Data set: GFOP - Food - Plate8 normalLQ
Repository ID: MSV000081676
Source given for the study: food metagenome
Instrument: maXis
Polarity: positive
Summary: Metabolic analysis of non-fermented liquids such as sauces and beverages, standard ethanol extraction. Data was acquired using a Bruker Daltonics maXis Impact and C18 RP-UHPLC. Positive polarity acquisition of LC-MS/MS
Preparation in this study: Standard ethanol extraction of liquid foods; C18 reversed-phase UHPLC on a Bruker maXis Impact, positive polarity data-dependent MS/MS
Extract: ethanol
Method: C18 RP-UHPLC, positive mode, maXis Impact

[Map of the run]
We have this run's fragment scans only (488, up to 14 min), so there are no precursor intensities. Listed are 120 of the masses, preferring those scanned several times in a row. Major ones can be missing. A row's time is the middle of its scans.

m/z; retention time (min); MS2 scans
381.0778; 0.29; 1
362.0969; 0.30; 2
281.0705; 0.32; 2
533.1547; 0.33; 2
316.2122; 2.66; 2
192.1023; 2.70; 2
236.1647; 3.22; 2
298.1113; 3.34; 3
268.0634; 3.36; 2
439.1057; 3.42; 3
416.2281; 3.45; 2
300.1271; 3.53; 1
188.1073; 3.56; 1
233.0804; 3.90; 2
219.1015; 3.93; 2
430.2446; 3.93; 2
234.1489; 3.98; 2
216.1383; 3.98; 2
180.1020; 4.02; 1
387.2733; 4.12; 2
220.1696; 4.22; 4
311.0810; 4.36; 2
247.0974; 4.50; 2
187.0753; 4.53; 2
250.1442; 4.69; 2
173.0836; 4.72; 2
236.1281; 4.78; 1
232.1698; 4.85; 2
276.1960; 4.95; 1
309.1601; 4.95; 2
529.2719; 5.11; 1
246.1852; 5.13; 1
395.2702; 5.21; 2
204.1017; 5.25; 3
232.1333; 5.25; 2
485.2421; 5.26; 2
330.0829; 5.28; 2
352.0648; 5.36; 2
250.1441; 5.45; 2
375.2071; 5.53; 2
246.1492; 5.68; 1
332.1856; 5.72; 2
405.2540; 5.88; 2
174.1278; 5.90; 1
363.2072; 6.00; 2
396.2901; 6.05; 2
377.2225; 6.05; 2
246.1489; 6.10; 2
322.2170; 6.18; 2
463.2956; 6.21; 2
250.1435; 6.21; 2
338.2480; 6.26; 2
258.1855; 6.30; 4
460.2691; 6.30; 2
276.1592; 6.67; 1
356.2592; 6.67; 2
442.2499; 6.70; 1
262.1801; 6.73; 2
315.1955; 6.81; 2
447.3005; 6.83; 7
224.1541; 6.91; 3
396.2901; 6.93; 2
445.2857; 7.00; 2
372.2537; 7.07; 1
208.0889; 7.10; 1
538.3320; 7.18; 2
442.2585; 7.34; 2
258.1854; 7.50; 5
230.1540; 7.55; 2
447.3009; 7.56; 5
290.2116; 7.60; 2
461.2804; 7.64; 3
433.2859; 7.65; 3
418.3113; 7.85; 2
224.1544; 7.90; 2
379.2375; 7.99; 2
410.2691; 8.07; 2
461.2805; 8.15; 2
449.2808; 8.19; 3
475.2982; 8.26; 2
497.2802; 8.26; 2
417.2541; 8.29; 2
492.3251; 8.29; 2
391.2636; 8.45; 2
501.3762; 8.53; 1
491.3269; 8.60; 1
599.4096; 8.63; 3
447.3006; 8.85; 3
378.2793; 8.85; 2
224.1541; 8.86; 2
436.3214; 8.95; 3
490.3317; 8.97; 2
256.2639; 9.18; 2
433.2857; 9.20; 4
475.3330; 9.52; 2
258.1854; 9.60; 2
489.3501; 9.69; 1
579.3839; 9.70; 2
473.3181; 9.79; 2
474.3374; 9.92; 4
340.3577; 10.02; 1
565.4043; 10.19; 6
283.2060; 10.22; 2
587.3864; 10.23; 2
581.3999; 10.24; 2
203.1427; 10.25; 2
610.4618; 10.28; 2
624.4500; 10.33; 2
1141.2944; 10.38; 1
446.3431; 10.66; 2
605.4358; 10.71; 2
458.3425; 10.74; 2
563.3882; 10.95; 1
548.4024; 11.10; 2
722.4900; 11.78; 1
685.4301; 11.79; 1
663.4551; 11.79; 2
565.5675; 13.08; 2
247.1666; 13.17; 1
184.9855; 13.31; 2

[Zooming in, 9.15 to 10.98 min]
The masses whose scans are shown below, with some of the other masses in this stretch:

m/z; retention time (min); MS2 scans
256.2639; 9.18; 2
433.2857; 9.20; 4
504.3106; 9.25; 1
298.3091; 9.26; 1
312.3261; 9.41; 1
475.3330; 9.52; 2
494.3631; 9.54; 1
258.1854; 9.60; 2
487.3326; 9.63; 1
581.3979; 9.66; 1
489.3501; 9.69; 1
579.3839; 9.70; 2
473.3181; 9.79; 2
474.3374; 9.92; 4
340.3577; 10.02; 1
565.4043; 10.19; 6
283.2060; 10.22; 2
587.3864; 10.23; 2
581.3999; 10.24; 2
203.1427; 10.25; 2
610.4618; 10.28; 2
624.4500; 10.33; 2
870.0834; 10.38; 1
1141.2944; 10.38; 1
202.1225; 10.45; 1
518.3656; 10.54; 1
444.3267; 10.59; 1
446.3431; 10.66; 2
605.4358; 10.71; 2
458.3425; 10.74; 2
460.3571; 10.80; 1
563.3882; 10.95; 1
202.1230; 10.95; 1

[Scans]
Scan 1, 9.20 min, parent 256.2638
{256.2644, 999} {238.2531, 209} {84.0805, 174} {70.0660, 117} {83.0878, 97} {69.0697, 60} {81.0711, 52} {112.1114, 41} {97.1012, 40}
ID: The ion is C16H34NO+.
Annotated peaks: 69.0697 C5H9+ loss of C11H25NO; 70.0660 C4H8N+ loss of C12H26O; 84.0805 C5H10N+ loss of C11H24O; 97.1012 C7H13+ loss of C9H21NO; 112.1114 C7H14N+ loss of C9H20O; 238.2531 C16H32N+ loss of H2O; 256.2644 C16H34NO+ (precursor)

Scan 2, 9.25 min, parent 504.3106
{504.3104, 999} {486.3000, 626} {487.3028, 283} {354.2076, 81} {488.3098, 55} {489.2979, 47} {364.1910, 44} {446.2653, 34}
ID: Ion formula probably C32H42NO4+.
Annotated peaks: 354.2076 C22H28NO3+ loss of C10H14O; 364.1910 C23H26NO3+ loss of C9H16O; 486.3000 C32H40NO3+ loss of H2O; 504.3104 C32H42NO4+ (precursor)
Chance of each structure for C32H41NO4 [M+H]+: C=CC1(C)C=C(C)C2C3C(Oc4ccc(cc4)CC4(O)CC(C(=O)N4)C(=O)C31)C1C(C)CC(C)CC21C 20%; something else 80%

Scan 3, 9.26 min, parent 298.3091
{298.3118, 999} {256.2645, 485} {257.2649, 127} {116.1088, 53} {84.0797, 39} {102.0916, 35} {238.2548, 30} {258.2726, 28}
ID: Likely formula C19H39NO ([M+H]+, ion C19H40NO+). Likely class: Fatty Acyls. A better scan would help confirm this.
Annotated peaks: 102.0916 C5H12NO+ loss of C14H28; 256.2645 C16H34NO+ loss of C3H6; 298.3118 C19H40NO+ (precursor)

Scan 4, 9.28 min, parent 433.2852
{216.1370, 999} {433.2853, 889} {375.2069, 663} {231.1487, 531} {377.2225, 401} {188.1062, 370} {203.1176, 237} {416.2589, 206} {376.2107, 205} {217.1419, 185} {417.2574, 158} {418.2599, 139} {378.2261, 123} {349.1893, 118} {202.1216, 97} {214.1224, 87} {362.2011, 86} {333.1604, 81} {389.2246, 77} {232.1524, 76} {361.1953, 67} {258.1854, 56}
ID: The ion is C28H37N2O2+. Likely class: Quinolines and derivatives.
Annotated peaks: 188.1062 C12H14NO+; 202.1216 C13H16NO+; 203.1176 C12H15N2O+; 214.1224 C14H16NO+; 231.1487 C14H19N2O+; 258.1854 C17H24NO+ loss of C11H13NO; 333.1604 C21H21N2O2+ loss of C7H16; 375.2069 C24H27N2O2+ loss of C4H10; 377.2225 C24H29N2O2+ loss of C4H8; 416.2589 C28H34NO2+ loss of NH3; 418.2599 C27H34N2O2+•; 433.2853 C28H37N2O2+ (precursor)

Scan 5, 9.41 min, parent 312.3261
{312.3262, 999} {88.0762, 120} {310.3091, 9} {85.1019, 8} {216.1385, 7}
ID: Likely formula C20H41NO ([M+H]+, ion C20H42NO+).
Annotated peaks: 85.1019 C6H13+; 88.0762 C4H10NO+; 312.3262 C20H42NO+ (precursor)
Chance of each structure for C20H41NO [M+H]+: 4-hexadecylmorpholine, CCCCCCCCCCCCCCCCN1CCOCC1 10%; N-hexadecyl-2-methylpropanamide, CCCCCCCCCCCCCCCCNC(=O)C(C)C 5%; N-hexadecylbutanamide, CCCCCCCCCCCCCCCCNC(=O)CCC 4%; something else 81%

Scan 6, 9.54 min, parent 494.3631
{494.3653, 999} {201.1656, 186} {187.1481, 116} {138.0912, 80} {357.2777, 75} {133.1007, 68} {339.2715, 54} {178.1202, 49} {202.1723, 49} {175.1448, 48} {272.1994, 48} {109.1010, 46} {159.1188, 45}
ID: The ion is C32H48NO3+.
Annotated peaks: 109.1010 C8H13+; 133.1007 C10H13+; 138.0912 C8H12NO+; 187.1481 C14H19+; 202.1723 C15H22+•; 357.2777 C24H37O2+ loss of C8H11NO; 494.3653 C32H48NO3+ (precursor)

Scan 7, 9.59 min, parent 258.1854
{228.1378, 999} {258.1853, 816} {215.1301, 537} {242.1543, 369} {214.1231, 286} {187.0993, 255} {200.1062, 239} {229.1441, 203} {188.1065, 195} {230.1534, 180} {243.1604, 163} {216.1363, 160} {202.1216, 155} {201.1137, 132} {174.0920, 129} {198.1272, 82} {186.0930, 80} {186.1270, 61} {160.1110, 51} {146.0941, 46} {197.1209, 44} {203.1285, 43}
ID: The ion is C17H24NO+.
Annotated peaks: 174.0920 C11H12NO+ loss of C6H12; 186.1270 C13H16N+ loss of C4H8O; 187.0993 C12H13NO+•; 188.1065 C12H14NO+ loss of C5H10; 198.1272 C14H16N+ loss of C3H8O; 200.1062 C13H14NO+ loss of C4H10; 214.1231 C14H16NO+ loss of C3H8; 215.1301 C14H17NO+•; 228.1378 C15H18NO+ loss of C2H6; 230.1534 C15H20NO+ loss of C2H4; 242.1543 C16H20NO+ loss of CH4; 258.1853 C17H24NO+ (precursor)

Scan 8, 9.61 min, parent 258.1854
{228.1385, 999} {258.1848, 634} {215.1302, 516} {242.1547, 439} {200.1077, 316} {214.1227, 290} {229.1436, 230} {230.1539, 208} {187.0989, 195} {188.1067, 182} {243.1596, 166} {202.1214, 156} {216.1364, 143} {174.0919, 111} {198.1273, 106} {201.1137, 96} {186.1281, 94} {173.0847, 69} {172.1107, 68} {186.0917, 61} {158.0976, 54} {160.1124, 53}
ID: The ion is C17H24NO+.
Annotated peaks: 160.1124 C11H14N+ loss of C6H10O; 174.0919 C11H12NO+ loss of C6H12; 186.0917 C12H12NO+ loss of C5H12; 186.1281 C13H16N+ loss of C4H8O; 187.0989 C12H13NO+•; 188.1067 C12H14NO+ loss of C5H10; 198.1273 C14H16N+ loss of C3H8O; 200.1077 C13H14NO+ loss of C4H10; 214.1227 C14H16NO+ loss of C3H8; 215.1302 C14H17NO+•; 228.1385 C15H18NO+ loss of C2H6; 230.1539 C15H20NO+ loss of C2H4; 242.1547 C16H20NO+ loss of CH4; 258.1848 C17H24NO+ (precursor)

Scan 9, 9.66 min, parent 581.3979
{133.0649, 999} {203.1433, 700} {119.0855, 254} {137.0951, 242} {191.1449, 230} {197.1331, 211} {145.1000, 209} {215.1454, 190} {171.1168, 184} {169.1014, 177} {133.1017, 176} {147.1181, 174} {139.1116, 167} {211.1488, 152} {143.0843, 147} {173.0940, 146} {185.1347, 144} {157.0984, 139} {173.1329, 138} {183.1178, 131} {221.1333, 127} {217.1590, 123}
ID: Likely formula C40H52O3 ([M+H]+, ion C40H53O3+). Likely class: Prenol lipids.
Annotated peaks: 119.0855 C9H11+; 133.0649 C9H9O+; 133.1017 C10H13+; 137.0951 C9H13O+; 139.1116 C9H15O+; 169.1014 C13H13+; 171.1168 C13H15+; 173.1329 C13H17+; 183.1178 C14H15+; 197.1331 C15H17+; 203.1433 C14H19O+; 211.1488 C16H19+; 217.1590 C15H21O+; 221.1333 C17H17+
Chance of each structure for C40H52O3 [M+H]+: Phoenicoxanthin, CC(C=CC=C(C)C=CC1=C(C)C(=O)CCC1(C)C)=CC=CC=C(C)C=CC=C(C)C=CC1=C(C)C(=O)C(O)CC1(C)C 15%; something else 85%

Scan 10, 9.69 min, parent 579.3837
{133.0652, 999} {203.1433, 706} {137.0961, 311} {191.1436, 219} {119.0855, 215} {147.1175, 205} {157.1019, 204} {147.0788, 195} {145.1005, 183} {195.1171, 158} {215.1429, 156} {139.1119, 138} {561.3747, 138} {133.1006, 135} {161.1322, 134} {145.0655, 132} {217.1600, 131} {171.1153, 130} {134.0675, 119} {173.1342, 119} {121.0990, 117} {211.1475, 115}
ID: Tentatively CC(C=CC=C(C)C=CC1=C(C)C(=O)CCC1(C)C)=CC=CC=C(C=O)C=CC=C(C)C=CC1=C(C)C(=O)CCC1(C)C or a related isomer (C40H50O3, [M+H]+). Likely class: Prenol lipids.
Annotated peaks: 119.0855 C9H11+; 133.0652 C9H9O+; 133.1006 C10H13+; 137.0961 C9H13O+; 139.1119 C9H15O+; 145.0655 C10H9O+; 145.1005 C11H13+; 147.1175 C11H15+; 157.1019 C12H13+; 161.1322 C12H17+; 191.1436 C13H19O+; 195.1171 C15H15+; 203.1433 C14H19O+; 211.1475 C16H19+; 215.1429 C15H19O+; 561.3747 C40H49O2+ loss of H2O

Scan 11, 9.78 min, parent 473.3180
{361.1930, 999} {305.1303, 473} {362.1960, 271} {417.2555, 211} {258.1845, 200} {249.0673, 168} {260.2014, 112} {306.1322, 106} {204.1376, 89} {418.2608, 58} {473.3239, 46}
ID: Likely formula C29H45O3P ([M+H]+, ion C29H46O3P+). Likely class: Benzene and substituted derivatives.
Annotated peaks: 249.0673 C13H14O3P+; 305.1303 C17H22O3P+ loss of C12H24; 361.1930 C21H30O3P+ loss of C8H16; 417.2555 C25H38O3P+ loss of C4H8
Chance of each structure for C29H45O3P [M+H]+: CC(C)(C)c1ccc(OP(C)(=O)Oc2ccc(C(C)(C)C)cc2C(C)(C)C)c(C(C)(C)C)c1 25%; bis(2,4-ditert-butylphenyl) methyl phosphite, COP(Oc1ccc(C(C)(C)C)cc1C(C)(C)C)Oc1ccc(C(C)(C)C)cc1C(C)(C)C 14%; Cc1cc(C(C)(C)C)c(OP(O)Oc2ccc(C(C)(C)C)cc2C(C)(C)C)c(C(C)(C)C)c1 11%; something else 50%

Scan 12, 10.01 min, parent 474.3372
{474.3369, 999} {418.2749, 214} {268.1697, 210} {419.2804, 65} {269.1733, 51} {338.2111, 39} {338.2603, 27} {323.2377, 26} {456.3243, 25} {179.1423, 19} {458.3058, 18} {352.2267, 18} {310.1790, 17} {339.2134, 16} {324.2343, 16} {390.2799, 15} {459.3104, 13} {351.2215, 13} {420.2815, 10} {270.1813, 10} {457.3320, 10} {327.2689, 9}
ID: Precursor ion composition C32H44NO2+; no structure assigned.
Annotated peaks: 179.1423 C12H19O+; 268.1697 C18H22NO+; 310.1790 C20H24NO2+ loss of C12H20; 323.2377 C23H31O+ loss of C9H13NO; 327.2689 C23H35O+ loss of C9H9NO; 338.2111 C22H28NO2+ loss of C10H16; 338.2603 C24H34O+•; 352.2267 C23H30NO2+ loss of C9H14; 390.2799 C27H36NO+ loss of C5H8O; 418.2749 C28H36NO2+ loss of C4H8; 456.3243 C32H42NO+ loss of H2O; 458.3058 C31H40NO2+ loss of CH4; 474.3369 C32H44NO2+ (precursor)

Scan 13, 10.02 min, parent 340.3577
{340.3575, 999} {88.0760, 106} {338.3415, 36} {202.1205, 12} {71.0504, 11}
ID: Likely formula C22H45NO ([M+H]+, ion C22H46NO+).
Annotated peaks: 88.0760 C4H10NO+; 340.3575 C22H46NO+ (precursor)
Chance of each structure for C22H45NO [M+H]+: N-octadecylbutanamide, CCCCCCCCCCCCCCCCCCNC(=O)CCC 35%; 4-octadecylmorpholine, CCCCCCCCCCCCCCCCCCN1CCOCC1 4%; Docosanamide, CCCCCCCCCCCCCCCCCCCCCC(N)=O 4%; 2-methyl-N-octadecylpropanamide, CCCCCCCCCCCCCCCCCCNC(=O)C(C)C 3%; something else 54%

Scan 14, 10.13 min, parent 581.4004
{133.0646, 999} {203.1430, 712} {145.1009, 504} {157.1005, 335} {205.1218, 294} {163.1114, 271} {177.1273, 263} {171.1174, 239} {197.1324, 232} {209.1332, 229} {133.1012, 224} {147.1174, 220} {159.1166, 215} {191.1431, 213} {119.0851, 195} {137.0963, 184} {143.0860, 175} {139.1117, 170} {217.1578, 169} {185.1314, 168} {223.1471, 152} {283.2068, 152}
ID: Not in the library, but it fragments like Canthaxanthin (Euglenanone) (CC(C=CC=C(C)C=CC1=C(C)C(=O)CCC1(C)C)=CC=CC=C(C)C=CC=C(C)C=CC1=C(C)C(=O)CCC1(C)C) offset by +15.9949 = +O. Formula C40H52O3, [M+H]+. Treat the relationship as a lead only.
Annotated peaks: 119.0851 C9H11+; 133.0646 C9H9O+; 133.1012 C10H13+; 137.0963 C9H13O+; 139.1117 C9H15O+; 143.0860 C11H11+; 145.1009 C11H13+; 147.1174 C11H15+; 157.1005 C12H13+; 159.1166 C12H15+; 163.1114 C11H15O+; 171.1174 C13H15+; 191.1431 C13H19O+; 197.1324 C15H17+; 203.1430 C14H19O+; 209.1332 C16H17+; 223.1471 C17H19+

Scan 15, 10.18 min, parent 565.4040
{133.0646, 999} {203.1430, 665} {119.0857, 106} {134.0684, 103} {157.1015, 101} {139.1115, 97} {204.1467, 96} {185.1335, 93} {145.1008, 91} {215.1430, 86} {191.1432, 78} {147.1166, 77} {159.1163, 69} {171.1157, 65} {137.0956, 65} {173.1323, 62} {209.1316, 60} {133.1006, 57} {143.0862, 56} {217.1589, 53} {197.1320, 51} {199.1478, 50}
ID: [M+H]+ of C40H52O2, probably Canthaxanthin (Euglenanone), CC(C=CC=C(C)C=CC1=C(C)C(=O)CCC1(C)C)=CC=CC=C(C)C=CC=C(C)C=CC1=C(C)C(=O)CCC1(C)C. Likely class: Prenol lipids.
Annotated peaks: 119.0857 C9H11+; 133.0646 C9H9O+; 133.1006 C10H13+; 137.0956 C9H13O+; 139.1115 C9H15O+; 143.0862 C11H11+; 145.1008 C11H13+; 147.1166 C11H15+; 157.1015 C12H13+; 159.1163 C12H15+; 173.1323 C13H17+; 191.1432 C13H19O+; 197.1320 C15H17+; 199.1478 C15H19+; 203.1430 C14H19O+; 209.1316 C16H17+; 215.1430 C15H19O+; 217.1589 C15H21O+
Chance of each structure for C40H52O2 [M+H]+: Canthaxanthin (Euglenanone), CC(C=CC=C(C)C=CC1=C(C)C(=O)CCC1(C)C)=CC=CC=C(C)C=CC=C(C)C=CC1=C(C)C(=O)CCC1(C)C 73%; CC(C=CC=C(C)C=CC1=CC(=O)C(C)CC1(C)C)=CC=CC=C(C)C=CC=C(C)C=CC1=C(C)C(=O)CCC1(C)C 5%; CC(C=CC=C(C)C=CC1=C(C)C(=O)CCC1(C)C)=CC=CC=C(C)C=CC=C(C)C=CC1C=C(C)C(=O)CC1(C)C 3%; something else 19%

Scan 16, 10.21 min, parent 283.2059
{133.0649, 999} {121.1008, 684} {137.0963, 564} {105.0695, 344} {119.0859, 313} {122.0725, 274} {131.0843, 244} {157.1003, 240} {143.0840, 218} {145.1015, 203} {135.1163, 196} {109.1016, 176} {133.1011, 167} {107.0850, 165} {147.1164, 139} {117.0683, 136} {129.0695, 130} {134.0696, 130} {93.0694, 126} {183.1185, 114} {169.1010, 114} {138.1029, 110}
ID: Likely formula C20H26O ([M+H]+, ion C20H27O+).
Annotated peaks: 93.0694 C7H9+ loss of C13H18O; 105.0695 C8H9+ loss of C12H18O; 107.0850 C8H11+ loss of C12H16O; 109.1016 C8H13+ loss of C12H14O; 119.0859 C9H11+ loss of C11H16O; 121.1008 C9H13+ loss of C11H14O; 122.0725 C8H10O+•; 129.0695 C10H9+ loss of C10H18O; 133.0649 C9H9O+ loss of C11H18; 133.1011 C10H13+ loss of C10H14O; 135.1163 C10H15+ loss of C10H12O; 137.0963 C9H13O+ loss of C11H14; 145.1015 C11H13+ loss of C9H14O; 147.1164 C11H15+ loss of C9H12O; 157.1003 C12H13+ loss of C8H14O; 169.1010 C13H13+ loss of C7H14O
Chance of each structure for C20H26O [M+H]+: 3,4-didehydroretinal, CC(C=CC=C(C)C=CC1=C(C)C=CCC1(C)C)=CC=O 39%; something else 61%

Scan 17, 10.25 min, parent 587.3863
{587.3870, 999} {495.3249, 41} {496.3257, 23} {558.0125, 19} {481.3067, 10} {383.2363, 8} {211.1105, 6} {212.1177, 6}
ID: Comes out with scan 15, and together they fit one molecule, C40H52O2, as [M+H]+ there and [M+Na]+ here. [M+Na]+ of C40H52O2; best candidate, uncertain: Canthaxanthin (Euglenanone), CC(C=CC=C(C)C=CC1=C(C)C(=O)CCC1(C)C)=CC=CC=C(C)C=CC=C(C)C=CC1=C(C)C(=O)CCC1(C)C. Likely class: Prenol lipids. This ion alone may not settle the call.
Annotated peaks: 212.1177 C13H17NaO+•; 383.2363 C28H31O+; 481.3067 C32H42NaO2+ loss of C8H10; 587.3870 C40H52NaO2+ (precursor)

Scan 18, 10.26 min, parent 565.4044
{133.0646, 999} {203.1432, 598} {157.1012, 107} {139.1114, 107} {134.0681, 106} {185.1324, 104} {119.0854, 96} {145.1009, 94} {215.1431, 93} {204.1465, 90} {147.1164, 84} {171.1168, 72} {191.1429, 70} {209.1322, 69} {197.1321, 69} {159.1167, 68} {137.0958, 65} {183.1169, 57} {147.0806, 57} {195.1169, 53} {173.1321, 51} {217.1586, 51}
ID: Elutes with scan 16, and the two masses fit one molecule, C20H26O, as [M+H]+ there and [2M+H]+ here. From this scan alone: Canthaxanthin (Euglenanone), C40H52O2, [M+H]+, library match (level 2). SMILES CC(C=CC=C(C)C=CC1=C(C)C(=O)CCC1(C)C)=CC=CC=C(C)C=CC=C(C)C=CC1=C(C)C(=O)CCC1(C)C. (Prenol lipids).
Annotated peaks: 119.0854 C9H11+; 133.0646 C9H9O+; 137.0958 C9H13O+; 139.1114 C9H15O+; 145.1009 C11H13+; 147.0806 C10H11O+; 147.1164 C11H15+; 157.1012 C12H13+; 159.1167 C12H15+; 171.1168 C13H15+; 173.1321 C13H17+; 183.1169 C14H15+; 185.1324 C14H17+; 191.1429 C13H19O+; 195.1169 C15H15+; 197.1321 C15H17+; 203.1432 C14H19O+; 209.1322 C16H17+; 215.1431 C15H19O+

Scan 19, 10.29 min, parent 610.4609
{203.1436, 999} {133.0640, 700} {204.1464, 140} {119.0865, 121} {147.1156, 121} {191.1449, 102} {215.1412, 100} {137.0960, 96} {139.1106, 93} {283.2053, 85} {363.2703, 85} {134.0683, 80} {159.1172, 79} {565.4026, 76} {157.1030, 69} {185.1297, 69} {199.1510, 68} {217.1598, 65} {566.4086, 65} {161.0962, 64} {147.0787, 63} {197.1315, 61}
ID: Fragments with one fitting formula: 159.1172 C12H15+, 137.0960 C9H13O+.

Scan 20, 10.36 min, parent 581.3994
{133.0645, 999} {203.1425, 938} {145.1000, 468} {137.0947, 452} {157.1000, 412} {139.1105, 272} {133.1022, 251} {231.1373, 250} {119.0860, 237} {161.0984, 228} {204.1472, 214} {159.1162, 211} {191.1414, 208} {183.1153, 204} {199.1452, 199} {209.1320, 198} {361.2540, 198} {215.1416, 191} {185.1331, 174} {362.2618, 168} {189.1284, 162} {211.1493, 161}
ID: Fragments with one fitting formula: 159.1162 C12H15+, 119.0860 C9H11+.

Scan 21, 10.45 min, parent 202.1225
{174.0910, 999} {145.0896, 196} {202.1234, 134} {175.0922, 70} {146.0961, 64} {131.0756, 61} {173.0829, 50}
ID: Tentatively 6-ethoxy-2,4-dimethylquinoline, CCOc1ccc2nc(C)cc(C)c2c1 or a related isomer (C13H15NO, [M+H]+). Likely class: Quinolines and derivatives.
Annotated peaks: 146.0961 C10H12N+ loss of C3H4O; 174.0910 C11H12NO+ loss of C2H4; 202.1234 C13H16NO+ (precursor)
Chance of each structure for C13H15NO [M+H]+: 6-ethoxy-2,4-dimethylquinoline, CCOc1ccc2nc(C)cc(C)c2c1 39%; something else 61%

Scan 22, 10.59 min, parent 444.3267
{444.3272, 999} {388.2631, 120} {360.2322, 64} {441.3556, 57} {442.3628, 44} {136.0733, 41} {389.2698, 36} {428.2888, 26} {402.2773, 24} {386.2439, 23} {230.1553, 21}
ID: Ion formula probably C31H42NO+.

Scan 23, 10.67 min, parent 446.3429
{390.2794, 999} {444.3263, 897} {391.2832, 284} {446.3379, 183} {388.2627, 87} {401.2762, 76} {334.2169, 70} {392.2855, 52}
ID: Candidate ion formulas, none certain: C31H44NO+, score 0.74. Under C31H44NO+: peaks explained: 390.2794 C27H36NO+, 388.2627 C27H34NO+, 334.2169 C23H28NO+. Losses from the precursor: C4H8 to 390.2794.

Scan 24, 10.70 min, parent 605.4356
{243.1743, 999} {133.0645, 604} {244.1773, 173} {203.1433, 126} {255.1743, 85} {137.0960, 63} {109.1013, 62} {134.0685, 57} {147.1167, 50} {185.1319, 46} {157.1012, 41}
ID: Fragments with one fitting formula: 147.1167 C11H15+, 137.0960 C9H13O+, 109.1013 C8H13+.

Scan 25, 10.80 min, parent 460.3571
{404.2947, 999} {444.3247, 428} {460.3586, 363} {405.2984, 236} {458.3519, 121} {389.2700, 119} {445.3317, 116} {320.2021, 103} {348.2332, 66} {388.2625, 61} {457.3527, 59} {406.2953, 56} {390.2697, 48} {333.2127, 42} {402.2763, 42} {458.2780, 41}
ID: Candidate ion formulas, none certain: C32H46NO+, score 0.53. Under C32H46NO+: peaks explained: 444.3247 C31H42NO+, 404.2947 C28H38NO+, 388.2625 C27H34NO+, 348.2332 C24H30NO+, 320.2021 C22H26NO+. Losses from the precursor: C4H8 to 404.2947.

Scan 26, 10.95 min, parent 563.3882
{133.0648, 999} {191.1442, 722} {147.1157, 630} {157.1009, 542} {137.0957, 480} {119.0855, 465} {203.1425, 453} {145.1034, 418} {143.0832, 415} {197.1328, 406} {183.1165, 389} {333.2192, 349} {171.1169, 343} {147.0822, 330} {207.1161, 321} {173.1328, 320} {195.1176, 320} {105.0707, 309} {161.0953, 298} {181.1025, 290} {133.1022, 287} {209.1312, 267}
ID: Fragments with one fitting formula: 173.1328 C13H17+, 171.1169 C13H15+, 157.1009 C12H13+, 119.0855 C9H11+.

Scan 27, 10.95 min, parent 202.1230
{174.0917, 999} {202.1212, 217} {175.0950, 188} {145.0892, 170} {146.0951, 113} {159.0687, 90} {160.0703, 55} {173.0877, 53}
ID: Ion formula probably C13H16NO+. This spectrum alone may not be enough to confirm it.
Annotated peaks: 145.0892 C10H11N+•; 174.0917 C11H12NO+ loss of C2H4; 202.1212 C13H16NO+ (precursor)
Chance of each structure for C13H15NO [M+H]+: 6-ethoxy-2,4-dimethylquinoline, CCOc1ccc2nc(C)cc(C)c2c1 47%; something else 53%

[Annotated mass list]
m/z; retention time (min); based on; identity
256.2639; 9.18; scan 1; C16H34NO+
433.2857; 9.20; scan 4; C28H37N2O2+
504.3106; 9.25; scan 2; tentatively C32H42NO4+
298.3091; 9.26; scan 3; probably C19H39NO [M+H]+
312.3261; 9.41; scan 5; probably C20H41NO [M+H]+
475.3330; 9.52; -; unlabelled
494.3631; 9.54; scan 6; C32H48NO3+
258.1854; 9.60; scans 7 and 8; C17H24NO+
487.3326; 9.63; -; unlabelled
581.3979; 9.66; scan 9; probably C40H52O3 [M+H]+
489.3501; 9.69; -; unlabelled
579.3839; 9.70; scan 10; tentatively CC(C=CC=C(C)C=CC1=C(C)C(=O)CCC1(C)C)=CC=CC=C(C=O)C=CC=C(C)C=CC1=C(C)C(=O)CCC1(C)C or an isomer, C40H50O3 [M+H]+
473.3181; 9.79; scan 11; probably C29H45O3P [M+H]+
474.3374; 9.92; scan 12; C32H44NO2+
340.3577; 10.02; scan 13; probably C22H45NO [M+H]+
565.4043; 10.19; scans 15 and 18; likely Canthaxanthin (Euglenanone), C40H52O2 [M+H]+
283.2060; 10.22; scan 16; probably C20H26O [M+H]+
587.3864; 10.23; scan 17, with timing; probably [M+Na]+ of the molecule that gives 565.4043 (likely Canthaxanthin (Euglenanone))
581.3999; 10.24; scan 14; probably C40H52O3 [M+H]+
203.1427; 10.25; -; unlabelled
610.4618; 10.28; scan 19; unlabelled
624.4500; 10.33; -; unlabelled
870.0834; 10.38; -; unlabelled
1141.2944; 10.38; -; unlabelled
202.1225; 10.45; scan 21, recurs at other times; tentatively 6-ethoxy-2,4-dimethylquinoline or an isomer, C13H15NO [M+H]+ (perhaps background, or a peak's tail)
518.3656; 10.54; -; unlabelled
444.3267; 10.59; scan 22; tentatively C31H42NO+
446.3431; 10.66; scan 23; unlabelled
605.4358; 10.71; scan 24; unlabelled
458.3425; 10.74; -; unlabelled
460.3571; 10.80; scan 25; unlabelled
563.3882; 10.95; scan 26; unlabelled
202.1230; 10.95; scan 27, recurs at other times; tentatively C13H16NO+ (perhaps background, or a peak's tail)

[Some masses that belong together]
- At 10.19 min, 2 masses probably come from one molecule, likely Canthaxanthin (Euglenanone) (C40H52O2): 565.4043 [M+H]+ and 587.3864 [M+Na]+.